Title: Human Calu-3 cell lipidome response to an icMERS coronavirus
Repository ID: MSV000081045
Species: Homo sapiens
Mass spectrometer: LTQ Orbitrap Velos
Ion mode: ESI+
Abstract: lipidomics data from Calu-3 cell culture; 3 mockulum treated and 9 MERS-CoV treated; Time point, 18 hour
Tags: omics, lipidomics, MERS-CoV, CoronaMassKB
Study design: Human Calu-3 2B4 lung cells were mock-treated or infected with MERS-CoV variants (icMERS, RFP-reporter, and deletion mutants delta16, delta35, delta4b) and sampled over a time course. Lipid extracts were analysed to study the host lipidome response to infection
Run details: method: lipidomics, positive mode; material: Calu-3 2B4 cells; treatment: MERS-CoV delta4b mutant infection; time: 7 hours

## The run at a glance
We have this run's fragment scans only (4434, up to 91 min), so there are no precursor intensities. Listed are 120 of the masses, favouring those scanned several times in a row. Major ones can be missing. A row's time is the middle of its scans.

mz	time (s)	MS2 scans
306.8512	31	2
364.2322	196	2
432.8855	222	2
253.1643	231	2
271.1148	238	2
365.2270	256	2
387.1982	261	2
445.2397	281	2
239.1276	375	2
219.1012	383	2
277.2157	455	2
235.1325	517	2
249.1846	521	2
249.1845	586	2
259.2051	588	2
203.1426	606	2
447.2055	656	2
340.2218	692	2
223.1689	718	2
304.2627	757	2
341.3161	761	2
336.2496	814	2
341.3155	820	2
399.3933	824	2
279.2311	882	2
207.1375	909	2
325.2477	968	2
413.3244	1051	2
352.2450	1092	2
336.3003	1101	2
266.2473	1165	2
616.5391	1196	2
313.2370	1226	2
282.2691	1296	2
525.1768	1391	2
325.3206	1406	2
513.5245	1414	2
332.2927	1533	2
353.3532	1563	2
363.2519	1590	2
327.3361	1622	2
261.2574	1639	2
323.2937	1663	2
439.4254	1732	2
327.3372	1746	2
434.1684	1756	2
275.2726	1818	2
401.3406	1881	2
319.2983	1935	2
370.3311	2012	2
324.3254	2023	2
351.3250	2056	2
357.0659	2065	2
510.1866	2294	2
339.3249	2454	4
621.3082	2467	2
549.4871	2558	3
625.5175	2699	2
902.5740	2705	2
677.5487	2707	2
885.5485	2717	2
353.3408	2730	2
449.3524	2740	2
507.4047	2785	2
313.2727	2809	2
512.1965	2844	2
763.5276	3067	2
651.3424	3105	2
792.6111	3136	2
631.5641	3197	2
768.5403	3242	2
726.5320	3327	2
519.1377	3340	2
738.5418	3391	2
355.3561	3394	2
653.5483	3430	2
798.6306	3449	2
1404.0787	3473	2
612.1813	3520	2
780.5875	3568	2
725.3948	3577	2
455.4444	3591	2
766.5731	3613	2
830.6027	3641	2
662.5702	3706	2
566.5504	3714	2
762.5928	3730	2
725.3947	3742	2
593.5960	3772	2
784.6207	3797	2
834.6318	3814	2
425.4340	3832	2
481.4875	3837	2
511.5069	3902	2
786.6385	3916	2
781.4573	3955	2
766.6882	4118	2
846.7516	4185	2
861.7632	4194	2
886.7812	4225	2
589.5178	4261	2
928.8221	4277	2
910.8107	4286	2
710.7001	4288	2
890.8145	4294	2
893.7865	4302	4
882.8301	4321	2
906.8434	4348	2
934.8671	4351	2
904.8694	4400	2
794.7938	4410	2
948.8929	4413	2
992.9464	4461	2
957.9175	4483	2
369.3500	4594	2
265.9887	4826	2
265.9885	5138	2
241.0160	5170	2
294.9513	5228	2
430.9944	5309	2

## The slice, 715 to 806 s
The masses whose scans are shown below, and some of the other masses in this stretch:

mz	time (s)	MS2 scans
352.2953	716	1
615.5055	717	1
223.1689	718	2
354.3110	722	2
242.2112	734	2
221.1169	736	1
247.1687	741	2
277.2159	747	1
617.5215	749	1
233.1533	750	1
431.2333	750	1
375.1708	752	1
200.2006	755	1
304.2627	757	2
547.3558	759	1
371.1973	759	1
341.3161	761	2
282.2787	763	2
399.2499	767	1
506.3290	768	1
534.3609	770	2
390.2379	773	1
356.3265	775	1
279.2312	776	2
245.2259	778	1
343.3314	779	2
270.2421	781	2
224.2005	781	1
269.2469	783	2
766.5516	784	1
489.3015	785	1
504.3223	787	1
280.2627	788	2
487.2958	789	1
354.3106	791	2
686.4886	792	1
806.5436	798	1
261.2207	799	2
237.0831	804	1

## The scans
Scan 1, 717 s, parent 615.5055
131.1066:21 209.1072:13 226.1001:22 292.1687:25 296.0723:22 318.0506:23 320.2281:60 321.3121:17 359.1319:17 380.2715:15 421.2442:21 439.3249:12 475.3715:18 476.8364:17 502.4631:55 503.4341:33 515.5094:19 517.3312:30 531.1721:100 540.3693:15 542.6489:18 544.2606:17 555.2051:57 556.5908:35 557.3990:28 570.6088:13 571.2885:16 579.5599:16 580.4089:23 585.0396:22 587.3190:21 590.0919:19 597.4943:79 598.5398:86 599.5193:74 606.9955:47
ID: Precursor loses H2O to 597.4943. Fragments with one fitting formula: 131.1066 C7H15O2+. Formula: undetermined. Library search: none.

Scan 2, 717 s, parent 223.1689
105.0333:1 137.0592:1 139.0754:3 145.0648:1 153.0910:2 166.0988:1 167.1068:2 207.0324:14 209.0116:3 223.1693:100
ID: Likely siloxane background ion. Estimated probability 0.95.

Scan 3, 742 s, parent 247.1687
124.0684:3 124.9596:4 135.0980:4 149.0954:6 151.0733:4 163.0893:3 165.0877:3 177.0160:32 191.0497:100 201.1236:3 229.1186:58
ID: Composition C16H23O2+; not identified further. This scan alone may not settle the call. Some main peaks are unassigned, so the spectrum may be mixed.

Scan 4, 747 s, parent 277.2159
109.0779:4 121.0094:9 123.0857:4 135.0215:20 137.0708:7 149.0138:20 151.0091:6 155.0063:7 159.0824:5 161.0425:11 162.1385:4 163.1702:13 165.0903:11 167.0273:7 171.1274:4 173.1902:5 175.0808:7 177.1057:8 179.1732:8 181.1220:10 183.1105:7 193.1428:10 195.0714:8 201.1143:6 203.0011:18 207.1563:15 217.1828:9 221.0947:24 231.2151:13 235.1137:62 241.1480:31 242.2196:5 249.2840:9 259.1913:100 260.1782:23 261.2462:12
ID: Composition C18H29O2+; not identified further. This scan alone may not settle the call. Some main peaks are unassigned, so the spectrum may be mixed.

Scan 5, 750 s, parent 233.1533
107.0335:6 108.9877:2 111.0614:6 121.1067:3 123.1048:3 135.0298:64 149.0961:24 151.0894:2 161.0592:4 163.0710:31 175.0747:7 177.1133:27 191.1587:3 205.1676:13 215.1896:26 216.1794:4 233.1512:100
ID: Fragments with one fitting formula: 149.0961 C10H13O+. Formula: undetermined. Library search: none.

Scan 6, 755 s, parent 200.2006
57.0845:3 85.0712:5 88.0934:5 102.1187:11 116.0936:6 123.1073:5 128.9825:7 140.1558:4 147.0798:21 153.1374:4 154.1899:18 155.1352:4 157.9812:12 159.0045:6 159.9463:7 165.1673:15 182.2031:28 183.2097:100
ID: Tentative composition C12H26NO+.

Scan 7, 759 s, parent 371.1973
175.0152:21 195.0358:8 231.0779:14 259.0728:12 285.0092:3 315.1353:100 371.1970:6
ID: Precursor loses C4H8 to 315.1353. Ranked ion formulas (unconfirmed): C19H32O5P+ 0.37. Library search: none.

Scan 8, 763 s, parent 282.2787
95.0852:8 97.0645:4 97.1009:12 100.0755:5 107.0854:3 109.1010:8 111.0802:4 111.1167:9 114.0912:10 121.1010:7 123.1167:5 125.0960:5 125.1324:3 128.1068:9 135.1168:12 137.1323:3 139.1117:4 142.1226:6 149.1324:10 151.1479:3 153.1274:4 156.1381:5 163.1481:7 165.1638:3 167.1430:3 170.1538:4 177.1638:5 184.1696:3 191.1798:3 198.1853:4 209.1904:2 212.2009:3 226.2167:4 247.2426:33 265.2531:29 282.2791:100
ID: Precursor loses NH3 to 265.2531, H2O + NH3 to 247.2426, C4H8 to 226.2167. Tentatively the lipid FA 18:1 amide (C18H35NO, [M+H]+). Estimated probability 0.61.

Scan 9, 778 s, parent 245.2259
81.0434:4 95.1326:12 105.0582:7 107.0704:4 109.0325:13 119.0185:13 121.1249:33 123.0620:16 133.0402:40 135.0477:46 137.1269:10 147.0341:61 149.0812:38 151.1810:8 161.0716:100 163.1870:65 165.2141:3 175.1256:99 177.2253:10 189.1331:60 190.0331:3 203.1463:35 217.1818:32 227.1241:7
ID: Composition C18H29+; not identified further. This scan alone may not settle the call. Some main peaks are unassigned, so the spectrum may be mixed.

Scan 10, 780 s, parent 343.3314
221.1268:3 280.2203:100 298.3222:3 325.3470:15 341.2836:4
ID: Tentative composition C20H43N2O2+. This scan alone may not settle the call. Some main peaks are unassigned, so the spectrum may be mixed.

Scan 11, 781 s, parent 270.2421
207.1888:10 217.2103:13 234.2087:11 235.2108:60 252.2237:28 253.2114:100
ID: Tentative composition C16H32NO2+. This scan alone may not settle the call. Some main peaks are unassigned, so the spectrum may be mixed.

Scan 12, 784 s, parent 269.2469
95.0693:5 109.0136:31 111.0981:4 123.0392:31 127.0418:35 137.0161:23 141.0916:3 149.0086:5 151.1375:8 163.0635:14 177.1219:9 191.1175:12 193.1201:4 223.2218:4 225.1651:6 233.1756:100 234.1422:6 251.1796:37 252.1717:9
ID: Tentative composition C17H33O2+. This scan alone may not settle the call. Some main peaks are unassigned, so the spectrum may be mixed.

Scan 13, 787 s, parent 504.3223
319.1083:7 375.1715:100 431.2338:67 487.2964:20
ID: Precursor loses NH3 to 487.2964. Tentative composition C29H47NO4P+. Estimated probability 0.59.
Candidates for C29H43O4P [M+NH4]+, with the chance of each:
  CC(C)(C)c1cc2c(c(C(C)(C)C)c1)OP(=O)(O)Oc1c(cc(C(C)(C)C)cc1C(C)(C)C)C2 47%
  something else 53%

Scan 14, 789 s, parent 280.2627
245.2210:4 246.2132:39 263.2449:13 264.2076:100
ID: Composition C18H34NO+; not identified further. This scan alone may not settle the call. Some main peaks are unassigned, so the spectrum may be mixed.

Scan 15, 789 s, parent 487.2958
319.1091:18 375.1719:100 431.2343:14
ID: Precursor loses C4H8 to 431.2343. Tentatively CC(C)(C)c1cc2c(c(C(C)(C)C)c1)OP(=O)(O)Oc1c(cc(C(C)(C)C)cc1C(C)(C)C)C2 (C29H43O4P, [M+H]+). Estimated probability 0.54. Likely class: Organic phosphoric acids and derivatives.
Candidates for C29H43O4P [M+H]+, with the chance of each:
  CC(C)(C)c1cc2c(c(C(C)(C)C)c1)OP(=O)(O)Oc1c(cc(C(C)(C)C)cc1C(C)(C)C)C2 54%
  CC(C)(C)c1ccc2c(C(C)(C)C)c1Cc1c(C(C)(C)C)ccc(c1C(C)(C)C)OP(=O)(O)O2 4%
  COP1(=O)Oc2c(cc(C(C)(C)C)cc2C(C)(C)C)-c2cc(C(C)(C)C)cc(C(C)(C)C)c2O1 4%
  CC(C)(C)c1cc2c(c(C(C)(C)C)c1)Cc1c(cc(C(C)(C)C)cc1C(C)(C)C)OP(=O)(O)O2 4%
  something else 34%

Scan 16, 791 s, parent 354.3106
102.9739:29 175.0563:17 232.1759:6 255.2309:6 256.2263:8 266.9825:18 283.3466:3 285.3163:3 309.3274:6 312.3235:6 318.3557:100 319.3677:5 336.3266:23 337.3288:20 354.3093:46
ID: Likely siloxane background ion. This scan alone may not settle the call. Estimated probability 0.93.

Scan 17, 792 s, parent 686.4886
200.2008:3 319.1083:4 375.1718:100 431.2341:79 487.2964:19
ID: Ranked ion formulas (unconfirmed): C41H69NO5P+ 0.36. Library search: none.

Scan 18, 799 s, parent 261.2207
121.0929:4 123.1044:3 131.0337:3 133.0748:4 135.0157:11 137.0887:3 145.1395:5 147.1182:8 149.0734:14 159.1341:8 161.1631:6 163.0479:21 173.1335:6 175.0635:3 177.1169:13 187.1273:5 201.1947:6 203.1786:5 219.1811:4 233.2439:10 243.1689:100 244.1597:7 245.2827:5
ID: Composition C18H29O+; not identified further. This scan alone may not settle the call. Some main peaks are unassigned, so the spectrum may be mixed.

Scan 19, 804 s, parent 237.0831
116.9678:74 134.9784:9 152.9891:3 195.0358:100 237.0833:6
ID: Likely inorganic or metal-containing ion. Estimated probability 0.93.

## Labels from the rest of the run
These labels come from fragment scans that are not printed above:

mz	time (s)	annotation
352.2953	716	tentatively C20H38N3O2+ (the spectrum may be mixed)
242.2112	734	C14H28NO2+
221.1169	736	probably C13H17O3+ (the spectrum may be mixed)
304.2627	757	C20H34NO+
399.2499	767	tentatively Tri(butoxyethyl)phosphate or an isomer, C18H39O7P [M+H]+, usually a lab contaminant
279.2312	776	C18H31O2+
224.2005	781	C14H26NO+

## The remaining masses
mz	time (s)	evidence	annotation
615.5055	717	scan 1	unknown
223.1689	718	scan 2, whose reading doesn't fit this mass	unknown
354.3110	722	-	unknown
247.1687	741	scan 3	probably C16H23O2+ (the spectrum may be mixed)
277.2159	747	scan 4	probably C18H29O2+ (the spectrum may be mixed)
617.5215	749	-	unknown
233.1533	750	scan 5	unknown
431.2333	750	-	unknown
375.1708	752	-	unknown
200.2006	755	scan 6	tentatively C12H26NO+
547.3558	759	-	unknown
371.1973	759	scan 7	unknown
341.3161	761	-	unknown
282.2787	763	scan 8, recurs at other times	tentatively FA 18:1 amide, C18H35NO [M+H]+, usually a lab contaminant (perhaps background, or a peak's tail)
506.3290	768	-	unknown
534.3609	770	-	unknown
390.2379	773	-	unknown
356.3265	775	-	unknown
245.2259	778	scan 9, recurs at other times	probably C18H29+ (the spectrum may be mixed) (perhaps background, or a peak's tail)
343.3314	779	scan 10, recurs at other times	tentatively C20H43N2O2+ (the spectrum may be mixed) (perhaps background, or a peak's tail)
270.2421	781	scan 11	tentatively C16H32NO2+ (the spectrum may be mixed)
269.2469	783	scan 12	tentatively C17H33O2+ (the spectrum may be mixed)
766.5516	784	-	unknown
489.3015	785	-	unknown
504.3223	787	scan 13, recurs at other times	tentatively C29H47NO4P+ (perhaps background, or a peak's tail)
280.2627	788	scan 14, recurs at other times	probably C18H34NO+ (the spectrum may be mixed) (perhaps background, or a peak's tail)
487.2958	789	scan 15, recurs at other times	tentatively CC(C)(C)c1cc2c(c(C(C)(C)C)c1)OP(=O)(O)Oc1c(cc(C(C)(C)C)cc1C(C)(C)C)C2, C29H43O4P [M+H]+, usually a lab contaminant (perhaps background, or a peak's tail)
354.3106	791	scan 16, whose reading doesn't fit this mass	unknown
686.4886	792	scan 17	unknown
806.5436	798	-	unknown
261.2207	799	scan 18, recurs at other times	probably C18H29O+ (the spectrum may be mixed) (perhaps background, or a peak's tail)
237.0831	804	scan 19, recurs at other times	probably an inorganic or metal-containing ion (perhaps background, or a peak's tail)